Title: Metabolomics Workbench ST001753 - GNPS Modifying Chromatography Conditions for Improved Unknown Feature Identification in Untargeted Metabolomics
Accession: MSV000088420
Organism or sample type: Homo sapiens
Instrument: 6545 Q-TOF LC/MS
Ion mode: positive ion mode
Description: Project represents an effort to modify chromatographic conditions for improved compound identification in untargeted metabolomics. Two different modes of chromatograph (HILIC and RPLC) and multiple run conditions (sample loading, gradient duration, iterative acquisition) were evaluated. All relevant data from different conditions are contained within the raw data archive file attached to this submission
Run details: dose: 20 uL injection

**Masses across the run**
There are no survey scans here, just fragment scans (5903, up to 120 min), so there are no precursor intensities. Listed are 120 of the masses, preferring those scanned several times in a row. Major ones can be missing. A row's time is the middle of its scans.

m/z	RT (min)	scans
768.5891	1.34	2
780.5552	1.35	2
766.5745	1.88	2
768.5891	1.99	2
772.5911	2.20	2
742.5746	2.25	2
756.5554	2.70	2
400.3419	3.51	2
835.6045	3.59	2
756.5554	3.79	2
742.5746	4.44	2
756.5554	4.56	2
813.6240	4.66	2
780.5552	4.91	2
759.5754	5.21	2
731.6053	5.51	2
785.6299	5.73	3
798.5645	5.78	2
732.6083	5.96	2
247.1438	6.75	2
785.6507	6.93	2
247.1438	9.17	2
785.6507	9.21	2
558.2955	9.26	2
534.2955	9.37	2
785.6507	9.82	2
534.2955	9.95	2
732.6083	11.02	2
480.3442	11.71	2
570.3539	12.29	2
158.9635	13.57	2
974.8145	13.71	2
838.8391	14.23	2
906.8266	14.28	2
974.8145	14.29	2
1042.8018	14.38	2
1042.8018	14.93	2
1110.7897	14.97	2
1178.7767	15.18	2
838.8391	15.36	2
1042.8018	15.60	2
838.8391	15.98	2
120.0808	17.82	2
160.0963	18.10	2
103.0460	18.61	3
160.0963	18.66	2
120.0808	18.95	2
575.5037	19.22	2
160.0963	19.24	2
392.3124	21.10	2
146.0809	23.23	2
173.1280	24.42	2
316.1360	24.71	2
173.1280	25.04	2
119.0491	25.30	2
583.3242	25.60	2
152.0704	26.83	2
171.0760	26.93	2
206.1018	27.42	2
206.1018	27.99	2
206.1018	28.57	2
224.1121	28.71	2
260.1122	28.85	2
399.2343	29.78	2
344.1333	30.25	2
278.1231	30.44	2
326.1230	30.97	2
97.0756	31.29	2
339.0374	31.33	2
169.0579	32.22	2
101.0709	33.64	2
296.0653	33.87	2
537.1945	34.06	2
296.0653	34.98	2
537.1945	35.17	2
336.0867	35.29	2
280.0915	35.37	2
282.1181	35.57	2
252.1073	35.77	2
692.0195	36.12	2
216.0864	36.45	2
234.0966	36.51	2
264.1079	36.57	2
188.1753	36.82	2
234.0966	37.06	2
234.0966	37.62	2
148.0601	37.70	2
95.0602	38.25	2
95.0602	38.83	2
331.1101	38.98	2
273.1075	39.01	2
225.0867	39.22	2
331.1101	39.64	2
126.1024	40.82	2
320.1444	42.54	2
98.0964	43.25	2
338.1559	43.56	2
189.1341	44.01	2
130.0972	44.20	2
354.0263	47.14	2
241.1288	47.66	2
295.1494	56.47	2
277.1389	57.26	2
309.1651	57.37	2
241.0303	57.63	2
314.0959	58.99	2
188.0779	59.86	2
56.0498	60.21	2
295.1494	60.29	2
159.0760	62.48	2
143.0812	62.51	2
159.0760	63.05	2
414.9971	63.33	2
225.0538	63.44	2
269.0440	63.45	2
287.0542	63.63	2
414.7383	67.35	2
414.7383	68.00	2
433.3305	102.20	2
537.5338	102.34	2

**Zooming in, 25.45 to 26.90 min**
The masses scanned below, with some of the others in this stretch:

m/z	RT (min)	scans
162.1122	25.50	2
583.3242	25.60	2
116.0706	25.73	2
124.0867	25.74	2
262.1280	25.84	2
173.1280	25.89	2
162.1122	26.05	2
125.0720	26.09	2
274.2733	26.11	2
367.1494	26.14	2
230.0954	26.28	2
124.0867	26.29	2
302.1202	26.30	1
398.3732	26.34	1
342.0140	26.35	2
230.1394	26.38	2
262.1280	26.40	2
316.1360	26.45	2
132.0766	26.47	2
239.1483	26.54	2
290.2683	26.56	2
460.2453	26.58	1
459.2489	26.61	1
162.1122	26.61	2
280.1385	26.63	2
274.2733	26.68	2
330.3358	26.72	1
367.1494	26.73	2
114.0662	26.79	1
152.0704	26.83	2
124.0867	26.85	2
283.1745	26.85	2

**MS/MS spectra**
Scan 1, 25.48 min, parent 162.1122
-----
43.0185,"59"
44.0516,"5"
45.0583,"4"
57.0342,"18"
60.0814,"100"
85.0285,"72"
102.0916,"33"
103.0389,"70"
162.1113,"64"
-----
Ion formula C7H16NO3+; adduct and structure open. (p = 1.00). Likely class: Organonitrogen compounds.
Peak assignments:
- 43.0185 = C2H3O+
- 57.0342 = C3H5O+
- 60.0814 = C3H10N+
- 85.0285 = C4H5O2+
- 102.0916 = C5H12NO+ (loss of C2H4O2)
- 103.0389 = C4H7O3+ (loss of C3H9N)
- 162.1113 = precursor

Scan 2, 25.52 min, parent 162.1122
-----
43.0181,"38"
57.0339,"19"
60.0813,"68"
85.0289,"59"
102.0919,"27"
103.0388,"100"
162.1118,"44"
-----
Ion formula C7H16NO3+; adduct and structure open. (p = 1.00). Likely class: Organonitrogen compounds.
Peak assignments:
- 43.0181 = C2H3O+
- 57.0339 = C3H5O+
- 60.0813 = C3H10N+
- 85.0289 = C4H5O2+
- 102.0919 = C5H12NO+ (loss of C2H4O2)
- 103.0388 = C4H7O3+ (loss of C3H9N)
- 162.1118 = precursor

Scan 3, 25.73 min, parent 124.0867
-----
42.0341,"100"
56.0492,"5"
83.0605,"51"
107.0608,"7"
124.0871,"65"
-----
Ion formula C6H10N3+; adduct and structure open. (p = 0.98).
Peak assignments:
- 42.0341 = C2H4N+ (loss of C4H6N2)
- 56.0492 = C3H6N+ (loss of C3H4N2)
- 83.0605 = C4H7N2+ (loss of C2H3N)
- 107.0608 = C6H7N2+ (loss of NH3)
- 124.0871 = precursor

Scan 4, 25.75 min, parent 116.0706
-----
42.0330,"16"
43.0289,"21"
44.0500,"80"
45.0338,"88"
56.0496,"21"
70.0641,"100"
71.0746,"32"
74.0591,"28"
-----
Ion formula C5H10NO2+; adduct and structure open. (p = 1.00).
Peak assignments:
- 42.0330 = C2H4N+ (loss of C3H6O2)
- 44.0500 = C2H6N+ (loss of C3H4O2)
- 45.0338 = C2H5O+ (loss of C3H5NO)
- 56.0496 = C3H6N+ (loss of C2H4O2)
- 70.0641 = C4H8N+ (loss of CH2O2)
- 74.0591 = C3H8NO+ (loss of C2H2O)

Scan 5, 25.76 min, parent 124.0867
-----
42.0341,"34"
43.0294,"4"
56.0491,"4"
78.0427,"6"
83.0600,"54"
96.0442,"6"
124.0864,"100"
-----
Ion formula C6H10N3+; adduct and structure open. (p = 1.00).
Peak assignments:
- 42.0341 = C2H4N+ (loss of C4H6N2)
- 56.0491 = C3H6N+ (loss of C3H4N2)
- 83.0600 = C4H7N2+ (loss of C2H3N)
- 124.0864 = precursor

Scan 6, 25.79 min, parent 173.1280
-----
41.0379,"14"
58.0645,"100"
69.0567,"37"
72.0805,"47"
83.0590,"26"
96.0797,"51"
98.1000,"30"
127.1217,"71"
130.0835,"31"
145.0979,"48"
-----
Ion formula C8H17N2O2+; adduct and structure open. (p = 0.99). Likely class: Carboxylic acids and derivatives.
Peak assignments:
- 41.0379 = C3H5+
- 58.0645 = C3H8N+
- 72.0805 = C4H10N+
- 96.0797 = C6H10N+ (loss of C2H7NO2)
- 145.0979 = C6H13N2O2+ (loss of C2H4)

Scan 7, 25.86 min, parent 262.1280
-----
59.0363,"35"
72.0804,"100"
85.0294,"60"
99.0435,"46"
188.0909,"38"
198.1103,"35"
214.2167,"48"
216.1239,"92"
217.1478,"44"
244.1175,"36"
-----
Ion formula C11H20NO6+; adduct and structure open. (p = 0.99). Likely class: Carboxylic acids and derivatives.
Candidates for C11H21NO7 [M+H-H2O]+, with the chance of each:
- 5% N-(1-Deoxy-1-fructosyl)valine, CC(C)C(NCC1(O)OC(CO)C(O)C1O)C(=O)O
- 4% CC(C)C(NCC(=O)C(O)C(O)C(O)CO)C(=O)O
- 4% N-(1-deoxy-fructopyranos-1-yl)-valine betaine, CC(C)C(NCC1(O)OCC(O)C(O)C1O)C(=O)O
- 87% not listed
Peak assignments:
- 72.0804 = C4H10N+
- 85.0294 = C4H5O2+
- 99.0435 = C5H7O2+
- 188.0909 = C8H14NO4+ (loss of C3H6O2)
- 216.1239 = C10H18NO4+ (loss of CH2O2)
- 244.1175 = C11H18NO5+ (loss of H2O)

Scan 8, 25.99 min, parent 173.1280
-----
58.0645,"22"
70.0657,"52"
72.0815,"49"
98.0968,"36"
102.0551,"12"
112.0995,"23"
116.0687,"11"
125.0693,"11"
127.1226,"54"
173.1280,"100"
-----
Ion C8H17N2O2+, likely [M+H]+ of C8H16N2O2; structure open. (p = 0.95).
Peak assignments:
- 58.0645 = C3H8N+
- 70.0657 = C4H8N+
- 72.0815 = C4H10N+
- 98.0968 = C6H12N+ (loss of C2H5NO2)
- 102.0551 = C4H8NO2+ (loss of C4H9N)
- 127.1226 = C7H15N2+ (loss of CH2O2)
- 173.1280 = precursor

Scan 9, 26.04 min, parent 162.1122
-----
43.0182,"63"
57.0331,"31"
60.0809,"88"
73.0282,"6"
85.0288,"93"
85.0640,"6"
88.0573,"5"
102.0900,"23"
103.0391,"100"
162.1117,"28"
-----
Ion formula C7H16NO3+; adduct and structure open. (p = 1.00). Likely class: Organonitrogen compounds.
Peak assignments:
- 43.0182 = C2H3O+
- 57.0331 = C3H5O+
- 60.0809 = C3H10N+
- 73.0282 = C3H5O2+ (loss of C4H11NO)
- 85.0288 = C4H5O2+
- 85.0640 = C5H9O+ (loss of C2H7NO2)
- 103.0391 = C4H7O3+ (loss of C3H9N)
- 162.1117 = precursor

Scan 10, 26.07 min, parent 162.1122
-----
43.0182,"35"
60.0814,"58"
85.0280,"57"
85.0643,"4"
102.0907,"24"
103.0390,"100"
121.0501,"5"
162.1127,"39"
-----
Ion formula C7H16NO3+; adduct and structure open. (p = 1.00). Likely class: Organonitrogen compounds.
Peak assignments:
- 43.0182 = C2H3O+
- 60.0814 = C3H10N+
- 85.0280 = C4H5O2+
- 85.0643 = C5H9O+ (loss of C2H7NO2)
- 102.0907 = C5H12NO+ (loss of C2H4O2)
- 103.0390 = C4H7O3+ (loss of C3H9N)
- 162.1127 = precursor

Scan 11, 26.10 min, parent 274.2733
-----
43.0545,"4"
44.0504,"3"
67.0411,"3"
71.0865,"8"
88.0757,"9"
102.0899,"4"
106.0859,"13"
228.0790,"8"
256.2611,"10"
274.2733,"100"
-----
Ion formula C16H36NO2+; adduct and structure open. (p = 1.00).
Candidates, with the chance of each:
- 46% Lauryldiethanolamine, CCCCCCCCCCCCN(CCO)CCO as [M+H]+
- 20% Palmitic acid, CCCCCCCCCCCCCCCC(=O)O as [M+NH4]+
- 34% not listed
Peak assignments:
- 43.0545 = C3H7+
- 44.0504 = C2H6N+
- 71.0865 = C5H11+
- 88.0757 = C4H10NO+
- 106.0859 = C4H12NO2+
- 274.2733 = precursor

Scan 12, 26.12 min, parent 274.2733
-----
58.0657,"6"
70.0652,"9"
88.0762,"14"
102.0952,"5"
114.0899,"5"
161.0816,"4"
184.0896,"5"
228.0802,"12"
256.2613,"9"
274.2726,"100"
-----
[M+H]+ of C16H35NO2; a weak lead is Lauryldiethanolamine, CCCCCCCCCCCCN(CCO)CCO or something close to it.

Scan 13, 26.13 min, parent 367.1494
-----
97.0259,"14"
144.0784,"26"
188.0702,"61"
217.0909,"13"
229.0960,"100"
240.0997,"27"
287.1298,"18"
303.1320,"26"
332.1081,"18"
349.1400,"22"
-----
Ion C17H23N2O7+, likely [M+H]+ of C17H22N2O7; structure open. A better scan would help confirm this. (p = 0.76).
Candidates for C17H22N2O7 [M+H]+, with the chance of each:
- 26% 1-beta-D-Glucopyranosyl-L-tryptophan, NC(Cc1cn(C2OC(CO)C(O)C(O)C2O)c2ccccc12)C(=O)O
- 74% not listed
Peak assignments:
- 188.0702 = C11H10NO2+
- 229.0960 = C13H13N2O2+
- 240.0997 = C12H16O5+•
- 303.1320 = C16H19N2O4+ (loss of CH2O2 + H2O)
- 349.1400 = C17H21N2O6+ (loss of H2O)

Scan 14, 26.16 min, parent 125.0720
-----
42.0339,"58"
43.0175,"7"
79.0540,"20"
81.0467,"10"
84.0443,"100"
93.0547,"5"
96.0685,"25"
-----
Ion formula C6H9N2O+; adduct and structure open. (p = 0.90).
Peak assignments:
- 42.0339 = C2H4N+ (loss of C4H5NO)
- 43.0175 = C2H3O+ (loss of C4H6N2)
- 84.0443 = C4H6NO+ (loss of C2H3N)

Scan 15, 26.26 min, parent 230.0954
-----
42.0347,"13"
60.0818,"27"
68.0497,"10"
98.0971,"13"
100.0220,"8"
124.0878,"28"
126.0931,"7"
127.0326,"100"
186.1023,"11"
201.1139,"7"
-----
Ion formula C9H16N3O2S+; adduct and structure open. (p = 1.00). Likely class: Carboxylic acids and derivatives.
Peak assignments:
- 42.0347 = C2H4N+
- 60.0818 = C3H10N+
- 68.0497 = C4H6N+
- 98.0971 = C6H12N+
- 100.0220 = C4H6NS+
- 124.0878 = C6H10N3+
- 127.0326 = C5H7N2S+

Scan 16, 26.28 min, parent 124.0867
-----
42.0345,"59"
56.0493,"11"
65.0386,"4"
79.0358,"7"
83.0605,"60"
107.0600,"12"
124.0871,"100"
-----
Ion formula C6H10N3+; adduct and structure open. May be an in-source fragment. (p = 1.00).
Peak assignments:
- 42.0345 = C2H4N+ (loss of C4H6N2)
- 56.0493 = C3H6N+ (loss of C3H4N2)
- 65.0386 = C5H5+ (loss of CH5N3)
- 83.0605 = C4H7N2+ (loss of C2H3N)
- 107.0600 = C6H7N2+ (loss of NH3)
- 124.0871 = precursor

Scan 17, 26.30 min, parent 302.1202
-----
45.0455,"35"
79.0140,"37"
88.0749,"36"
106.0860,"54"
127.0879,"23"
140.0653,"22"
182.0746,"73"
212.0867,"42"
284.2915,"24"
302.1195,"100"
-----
Ion formula C11H21NNaO7+; adduct and structure open. Another ion of the same compound would help confirm this.

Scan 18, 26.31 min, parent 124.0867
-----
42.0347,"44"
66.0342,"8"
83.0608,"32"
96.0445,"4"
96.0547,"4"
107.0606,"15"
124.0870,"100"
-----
Ion formula C6H10N3+; adduct and structure open. May be an in-source fragment. (p = 1.00).
Peak assignments:
- 42.0347 = C2H4N+ (loss of C4H6N2)
- 66.0342 = C4H4N+ (loss of C2H6N2)
- 83.0608 = C4H7N2+ (loss of C2H3N)
- 96.0547 = C4H6N3+ (loss of C2H4)
- 107.0606 = C6H7N2+ (loss of NH3)
- 124.0870 = precursor

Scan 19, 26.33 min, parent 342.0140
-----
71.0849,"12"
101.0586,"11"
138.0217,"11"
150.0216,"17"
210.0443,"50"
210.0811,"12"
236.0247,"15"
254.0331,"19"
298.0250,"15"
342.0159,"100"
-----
Precursor loses CO2 to 298.0250. By mass alone: 71.0849 C5H11+. No formula scored well. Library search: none.

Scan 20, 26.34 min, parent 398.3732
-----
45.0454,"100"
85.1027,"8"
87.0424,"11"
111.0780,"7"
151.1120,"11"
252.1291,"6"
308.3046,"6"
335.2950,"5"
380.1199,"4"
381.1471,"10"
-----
Ranked ion formulas (unconfirmed): C23H48N3O2+, score 0.31. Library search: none.

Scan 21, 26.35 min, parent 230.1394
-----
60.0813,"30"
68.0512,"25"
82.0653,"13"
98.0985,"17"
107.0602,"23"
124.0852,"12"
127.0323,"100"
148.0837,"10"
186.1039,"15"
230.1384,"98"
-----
Best ion formula, uncertain: C12H16N5+. This spectrum alone may not be enough to confirm it.

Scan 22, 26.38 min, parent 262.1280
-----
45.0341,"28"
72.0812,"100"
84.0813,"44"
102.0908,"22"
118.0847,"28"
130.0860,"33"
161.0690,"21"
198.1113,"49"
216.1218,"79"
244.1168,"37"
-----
Ion formula C11H20NO6+; adduct and structure open. (p = 1.00). Likely class: Carboxylic acids and derivatives.
Candidates for C11H21NO7 [M+H-H2O]+, with the chance of each:
- 15% N-(1-Deoxy-1-fructosyl)valine, CC(C)C(NCC1(O)OC(CO)C(O)C1O)C(=O)O
- 10% CC(C)C(NCC(=O)C(O)C(O)C(O)CO)C(=O)O
- 4% N-(1-deoxy-fructopyranos-1-yl)-valine betaine, CC(C)C(NCC1(O)OCC(O)C(O)C1O)C(=O)O
- 71% not listed
Peak assignments:
- 45.0341 = C2H5O+
- 72.0812 = C4H10N+
- 84.0813 = C5H10N+
- 102.0908 = C5H12NO+
- 130.0860 = C6H12NO2+
- 198.1113 = C10H16NO3+ (loss of CH2O2 + H2O)
- 216.1218 = C10H18NO4+ (loss of CH2O2)
- 244.1168 = C11H18NO5+ (loss of H2O)

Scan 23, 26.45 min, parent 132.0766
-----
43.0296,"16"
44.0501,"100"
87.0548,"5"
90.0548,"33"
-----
[M+H]+, C4H9N3O2, N=C(N)N(C)CC(=O)O, Creatine [level 2].
Peak assignments:
- 44.0501 = C2H6N+ (loss of C2H4N2O2)
- 87.0548 = C3H7N2O+ (loss of CH3NO)
- 90.0548 = C3H8NO2+ (loss of CH2N2)

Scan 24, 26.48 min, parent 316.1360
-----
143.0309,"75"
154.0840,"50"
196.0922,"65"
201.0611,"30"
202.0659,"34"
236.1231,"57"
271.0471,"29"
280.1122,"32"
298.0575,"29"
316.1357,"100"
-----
Best ion formula, uncertain: C12H23NNaO7+. A better scan would help confirm this.

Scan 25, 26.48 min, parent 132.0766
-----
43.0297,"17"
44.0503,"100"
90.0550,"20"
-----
Neutral formula C4H9N3O2 ([M+H]+); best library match Creatine, SMILES CN(CC(=O)O)C(=N)N. Compound class: Carboxylic acids and derivatives.
Peak assignments:
- 44.0503 = C2H6N+ (loss of C2H4N2O2)
- 90.0550 = C3H8NO2+ (loss of CH2N2)

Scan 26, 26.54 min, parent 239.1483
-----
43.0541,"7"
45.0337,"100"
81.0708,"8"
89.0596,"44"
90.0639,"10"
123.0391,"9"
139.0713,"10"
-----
[M+H]+ of C10H22O6; probably pentaethylene glycol, OCCOCCOCCOCCOCCO or a near isomer. (p = 0.78).
Candidates for C10H22O6 [M+H]+, with the chance of each:
- 37% pentaethylene glycol, OCCOCCOCCOCCOCCO
- 63% not listed
Peak assignments:
- 43.0541 = C3H7+
- 45.0337 = C2H5O+
- 81.0708 = C6H9+
- 89.0596 = C4H9O2+

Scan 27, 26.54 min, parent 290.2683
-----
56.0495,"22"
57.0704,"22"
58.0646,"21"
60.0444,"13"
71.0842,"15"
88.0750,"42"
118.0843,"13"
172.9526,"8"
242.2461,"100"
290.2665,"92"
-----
[M+H]+ of C16H35NO3; a weak lead is N,N-bis(2-hydroxyethyl)dodecan-1-amine oxide, CCCCCCCCCCCC[N+]([O-])(CCO)CCO or something close to it. (p = 0.51). Likely class: Organonitrogen compounds.
Candidates for C16H35NO3 [M+H]+, with the chance of each:
- 30% N,N-bis(2-hydroxyethyl)dodecan-1-amine oxide, CCCCCCCCCCCC[N+]([O-])(CCO)CCO
- 70% not listed
Peak assignments:
- 56.0495 = C3H6N+
- 57.0704 = C4H9+
- 58.0646 = C3H8N+
- 60.0444 = C2H6NO+
- 88.0750 = C4H10NO+
- 242.2461 = C15H32NO+ (loss of CH4O2)
- 290.2665 = precursor

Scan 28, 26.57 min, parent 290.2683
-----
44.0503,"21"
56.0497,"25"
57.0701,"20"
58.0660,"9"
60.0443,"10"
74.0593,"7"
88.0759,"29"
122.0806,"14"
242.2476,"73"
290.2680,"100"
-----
Ion formula C16H36NO3+; adduct and structure open. (p = 0.99). Likely class: Organonitrogen compounds.
Candidates for C16H35NO3 [M+H]+, with the chance of each:
- 52% N,N-bis(2-hydroxyethyl)dodecan-1-amine oxide, CCCCCCCCCCCC[N+]([O-])(CCO)CCO
- 48% not listed
Peak assignments:
- 44.0503 = C2H6N+
- 56.0497 = C3H6N+
- 57.0701 = C4H9+
- 58.0660 = C3H8N+
- 60.0443 = C2H6NO+
- 74.0593 = C3H8NO+
- 88.0759 = C4H10NO+
- 122.0806 = C4H12NO3+
- 242.2476 = C15H32NO+ (loss of CH4O2)
- 290.2680 = precursor

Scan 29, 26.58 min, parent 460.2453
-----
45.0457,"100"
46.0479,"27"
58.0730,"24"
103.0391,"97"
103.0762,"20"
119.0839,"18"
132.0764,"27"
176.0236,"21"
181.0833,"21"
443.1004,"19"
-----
Best ion formula, uncertain: C25H30N7O2+.

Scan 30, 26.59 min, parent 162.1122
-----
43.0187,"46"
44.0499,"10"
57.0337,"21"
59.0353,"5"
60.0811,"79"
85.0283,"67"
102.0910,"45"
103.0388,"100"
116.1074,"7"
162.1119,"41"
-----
Ion formula C7H16NO3+; adduct and structure open. (p = 1.00). Likely class: Organonitrogen compounds.
Peak assignments:
- 43.0187 = C2H3O+
- 44.0499 = C2H6N+
- 57.0337 = C3H5O+
- 60.0811 = C3H10N+
- 85.0283 = C4H5O2+
- 102.0910 = C5H12NO+ (loss of C2H4O2)
- 103.0388 = C4H7O3+ (loss of C3H9N)
- 116.1074 = C6H14NO+ (loss of CH2O2)
- 162.1119 = precursor

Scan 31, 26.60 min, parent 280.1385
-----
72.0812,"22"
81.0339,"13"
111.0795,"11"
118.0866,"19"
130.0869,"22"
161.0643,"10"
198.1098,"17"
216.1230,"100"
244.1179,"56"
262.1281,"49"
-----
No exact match. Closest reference: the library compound, CC(C)(C)C(N)C(=O)OCC(=O)C(O)C(O)C(O)CO ([M+H]+ 294.1547), shifted by -14.0157 (-CH2). Formula C11H21NO7, [M+H]+. The scaffold is a hypothesis.
Peak assignments:
- 72.0812 = C4H10N+
- 118.0866 = C5H12NO2+
- 130.0869 = C6H12NO2+
- 216.1230 = C10H18NO4+ (loss of CH2O2 + H2O)
- 244.1179 = C11H18NO5+ (loss of 2 H2O)
- 262.1281 = C11H20NO6+ (loss of H2O)

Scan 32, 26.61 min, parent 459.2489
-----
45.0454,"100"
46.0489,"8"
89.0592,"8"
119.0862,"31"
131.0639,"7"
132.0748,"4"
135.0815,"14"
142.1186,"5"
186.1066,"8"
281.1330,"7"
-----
By mass alone: 135.0815 C9H11O+, 119.0862 C9H11+, 89.0592 C4H9O2+. No formula scored well. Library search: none.

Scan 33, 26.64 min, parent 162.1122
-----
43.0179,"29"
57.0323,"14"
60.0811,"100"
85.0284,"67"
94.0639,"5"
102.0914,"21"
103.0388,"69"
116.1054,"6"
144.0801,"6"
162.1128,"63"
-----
Ion formula C7H16NO3+; adduct and structure open. (p = 1.00). Likely class: Organonitrogen compounds.
Peak assignments:
- 43.0179 = C2H3O+
- 57.0323 = C3H5O+
- 60.0811 = C3H10N+
- 85.0284 = C4H5O2+
- 94.0639 = C6H8N+
- 102.0914 = C5H12NO+ (loss of C2H4O2)
- 103.0388 = C4H7O3+ (loss of C3H9N)
- 162.1128 = precursor

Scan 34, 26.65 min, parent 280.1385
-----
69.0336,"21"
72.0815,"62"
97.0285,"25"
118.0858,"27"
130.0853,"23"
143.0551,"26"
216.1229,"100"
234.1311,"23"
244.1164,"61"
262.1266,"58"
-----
Ion C11H22NO7+, likely [M+H]+ of C11H21NO7; structure open. (p = 0.94). Likely class: Carboxylic acids and derivatives.
Candidates for C11H21NO7 [M+H]+, with the chance of each:
- 22% CC(C)C(NCC(=O)C(O)C(O)C(O)CO)C(=O)O
- 20% N-(1-Deoxy-1-fructosyl)valine, CC(C)C(NCC1(O)OC(CO)C(O)C1O)C(=O)O
- 19% N-(1-deoxy-fructopyranos-1-yl)-valine betaine, CC(C)C(NCC1(O)OCC(O)C(O)C1O)C(=O)O
- 8% CC(C)C(NC(C=O)C(O)C(O)C(O)CO)C(=O)O
- 31% not listed
Peak assignments:
- 69.0336 = C4H5O+
- 72.0815 = C4H10N+
- 97.0285 = C5H5O2+
- 118.0858 = C5H12NO2+
- 130.0853 = C6H12NO2+
- 216.1229 = C10H18NO4+ (loss of CH2O2 + H2O)
- 244.1164 = C11H18NO5+ (loss of 2 H2O)
- 262.1266 = C11H20NO6+ (loss of H2O)

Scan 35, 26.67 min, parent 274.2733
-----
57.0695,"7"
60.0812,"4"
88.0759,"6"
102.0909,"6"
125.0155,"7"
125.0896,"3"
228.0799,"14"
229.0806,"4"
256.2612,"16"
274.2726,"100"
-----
Ion formula C16H36NO2+; adduct and structure open.

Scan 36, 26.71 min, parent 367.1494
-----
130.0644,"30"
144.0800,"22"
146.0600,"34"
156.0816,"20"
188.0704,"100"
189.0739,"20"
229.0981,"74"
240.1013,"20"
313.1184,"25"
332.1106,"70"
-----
Ion C17H23N2O7+, likely [M+H]+ of C17H22N2O7; structure open. (p = 0.99).
Candidates for C17H22N2O7 [M+H]+, with the chance of each:
- 22% 1-beta-D-Glucopyranosyl-L-tryptophan, NC(Cc1cn(C2OC(CO)C(O)C(O)C2O)c2ccccc12)C(=O)O
- 78% not listed
Peak assignments:
- 130.0644 = C9H8N+
- 144.0800 = C10H10N+
- 146.0600 = C9H8NO+
- 156.0816 = C11H10N+
- 188.0704 = C11H10NO2+
- 229.0981 = C13H13N2O2+
- 240.1013 = C15H14NO2+
- 313.1184 = C17H17N2O4+ (loss of 3 H2O)
- 332.1106 = C17H18NO6+ (loss of H2O + NH3)

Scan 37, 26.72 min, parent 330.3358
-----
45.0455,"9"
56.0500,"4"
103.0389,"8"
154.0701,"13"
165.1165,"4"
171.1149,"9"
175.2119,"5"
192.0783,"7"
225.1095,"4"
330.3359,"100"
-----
By mass alone: 103.0389 C4H7O3+, 56.0500 C3H6N+. No formula scored well. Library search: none.

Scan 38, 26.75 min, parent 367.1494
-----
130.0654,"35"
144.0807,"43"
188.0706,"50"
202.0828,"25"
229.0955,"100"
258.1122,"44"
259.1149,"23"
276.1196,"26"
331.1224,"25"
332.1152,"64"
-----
[M+H]+ of C17H22N2O7; probably 1-beta-D-Glucopyranosyl-L-tryptophan, NC(Cc1cn(C2OC(CO)C(O)C(O)C2O)c2ccccc12)C(=O)O or a near isomer. (p = 0.81).
Peak assignments:
- 130.0654 = C9H8N+
- 144.0807 = C10H10N+
- 188.0706 = C11H10NO2+
- 229.0955 = C13H13N2O2+
- 258.1122 = C15H16NO3+
- 332.1152 = C17H18NO6+ (loss of H2O + NH3)

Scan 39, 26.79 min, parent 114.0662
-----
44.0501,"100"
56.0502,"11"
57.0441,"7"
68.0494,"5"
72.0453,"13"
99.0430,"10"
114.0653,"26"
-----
[M+H]+ of C4H7N3O; a weak lead is Creatinine, CN1CC(=O)NC1=N or something close to it. (p = 0.54).
Candidates for C4H7N3O [M+H]+, with the chance of each:
- 48% Creatinine, CN1CC(=O)NC1=N
- 9% Cc1[nH]c(N)nc1O (in silico)
- 43% not listed
Peak assignments:
- 44.0501 = C2H6N+ (loss of C2H2N2O)
- 56.0502 = C3H6N+ (loss of CH2N2O)
- 57.0441 = C2H5N2+ (loss of C2H3NO)
- 72.0453 = C3H6NO+ (loss of CH2N2)
- 114.0653 = precursor

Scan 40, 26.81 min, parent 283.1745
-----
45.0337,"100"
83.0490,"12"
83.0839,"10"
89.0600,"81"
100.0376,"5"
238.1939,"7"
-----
Tentatively Hexaethylene glycol, OCCOCCOCCOCCOCCOCCO (C12H26O7, [M+H]+). (p = 0.67). Likely class: Organooxygen compounds.
Candidates for C12H26O7 [M+H]+, with the chance of each:
- 67% Hexaethylene glycol, OCCOCCOCCOCCOCCOCCO
- 33% not listed
Peak assignments:
- 45.0337 = C2H5O+
- 83.0490 = C5H7O+
- 89.0600 = C4H9O2+

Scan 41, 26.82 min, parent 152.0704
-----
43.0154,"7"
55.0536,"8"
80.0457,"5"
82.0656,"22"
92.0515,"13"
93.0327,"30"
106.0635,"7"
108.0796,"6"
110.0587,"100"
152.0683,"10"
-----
Ion formula C8H10NO2+; adduct and structure open. A better scan would help confirm this.

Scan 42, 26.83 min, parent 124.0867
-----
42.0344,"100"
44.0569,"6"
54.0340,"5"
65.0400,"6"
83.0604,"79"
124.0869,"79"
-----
Ion formula C6H10N3+; adduct and structure open. (p = 1.00).
Peak assignments:
- 42.0344 = C2H4N+ (loss of C4H6N2)
- 54.0340 = C3H4N+ (loss of C3H6N2)
- 83.0604 = C4H7N2+ (loss of C2H3N)
- 124.0869 = precursor

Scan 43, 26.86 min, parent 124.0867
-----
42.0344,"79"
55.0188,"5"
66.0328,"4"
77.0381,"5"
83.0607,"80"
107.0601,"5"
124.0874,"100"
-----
Ion formula C6H10N3+; adduct and structure open. (p = 1.00).
Peak assignments:
- 42.0344 = C2H4N+ (loss of C4H6N2)
- 66.0328 = C4H4N+ (loss of C2H6N2)
- 83.0607 = C4H7N2+ (loss of C2H3N)
- 107.0601 = C6H7N2+ (loss of NH3)
- 124.0874 = precursor

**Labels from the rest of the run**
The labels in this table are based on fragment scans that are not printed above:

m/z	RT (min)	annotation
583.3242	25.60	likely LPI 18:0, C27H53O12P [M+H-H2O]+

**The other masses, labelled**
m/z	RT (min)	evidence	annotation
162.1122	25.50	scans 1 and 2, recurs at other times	C7H16NO3+ (perhaps background, or a peak's tail)
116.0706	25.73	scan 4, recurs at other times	C5H10NO2+ (perhaps background, or a peak's tail)
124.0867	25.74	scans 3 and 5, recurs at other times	C6H10N3+ (perhaps background, or a peak's tail)
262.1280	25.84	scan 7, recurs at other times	C11H20NO6+ (perhaps background, or a peak's tail)
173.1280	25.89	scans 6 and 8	probably C8H16N2O2 [M+H]+
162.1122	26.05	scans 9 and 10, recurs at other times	C7H16NO3+ (perhaps background, or a peak's tail)
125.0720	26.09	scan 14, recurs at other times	C6H9N2O+ (perhaps background, or a peak's tail)
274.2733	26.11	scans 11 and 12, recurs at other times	tentatively Lauryldiethanolamine or an isomer, C16H35NO2 [M+H]+, usually a lab contaminant (perhaps background, or a peak's tail)
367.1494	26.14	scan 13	probably C17H22N2O7 [M+H]+
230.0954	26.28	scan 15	C9H16N3O2S+
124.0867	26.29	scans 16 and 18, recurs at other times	C6H10N3+ (perhaps background, or a peak's tail)
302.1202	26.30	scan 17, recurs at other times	probably C11H21NNaO7+ (perhaps background, or a peak's tail)
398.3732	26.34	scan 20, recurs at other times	unknown (perhaps background, or a peak's tail)
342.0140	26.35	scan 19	unknown
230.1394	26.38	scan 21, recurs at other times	tentatively C12H16N5+ (perhaps background, or a peak's tail)
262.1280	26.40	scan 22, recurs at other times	C11H20NO6+ (perhaps background, or a peak's tail)
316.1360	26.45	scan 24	tentatively C12H23NNaO7+
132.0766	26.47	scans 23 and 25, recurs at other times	putatively Creatine, C4H9N3O2 [M+H]+ (perhaps background, or a peak's tail)
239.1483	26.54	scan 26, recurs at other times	likely pentaethylene glycol or an isomer, C10H22O6 [M+H]+, usually a lab contaminant (perhaps background, or a peak's tail)
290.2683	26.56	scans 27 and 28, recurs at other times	tentatively N,N-bis(2-hydroxyethyl)dodecan-1-amine oxide or an isomer, C16H35NO3 [M+H]+, usually a lab contaminant (perhaps background, or a peak's tail)
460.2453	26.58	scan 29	tentatively C25H30N7O2+
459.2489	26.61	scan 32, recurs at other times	unknown (perhaps background, or a peak's tail)
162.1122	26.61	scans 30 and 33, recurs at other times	C7H16NO3+ (perhaps background, or a peak's tail)
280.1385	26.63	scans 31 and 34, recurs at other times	probably C11H21NO7 [M+H]+ (perhaps background, or a peak's tail)
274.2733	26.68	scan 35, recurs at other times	probably C16H36NO2+ (perhaps background, or a peak's tail)
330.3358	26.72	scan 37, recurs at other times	unknown (perhaps background, or a peak's tail)
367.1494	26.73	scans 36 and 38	likely 1-beta-D-Glucopyranosyl-L-tryptophan or an isomer, C17H22N2O7 [M+H]+
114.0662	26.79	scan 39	tentatively Creatinine or an isomer, C4H7N3O [M+H]+
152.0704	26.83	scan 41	probably C8H10NO2+
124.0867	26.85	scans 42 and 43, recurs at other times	C6H10N3+ (perhaps background, or a peak's tail)
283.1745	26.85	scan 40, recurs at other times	tentatively Hexaethylene glycol, C12H26O7 [M+H]+, usually a lab contaminant (perhaps background, or a peak's tail)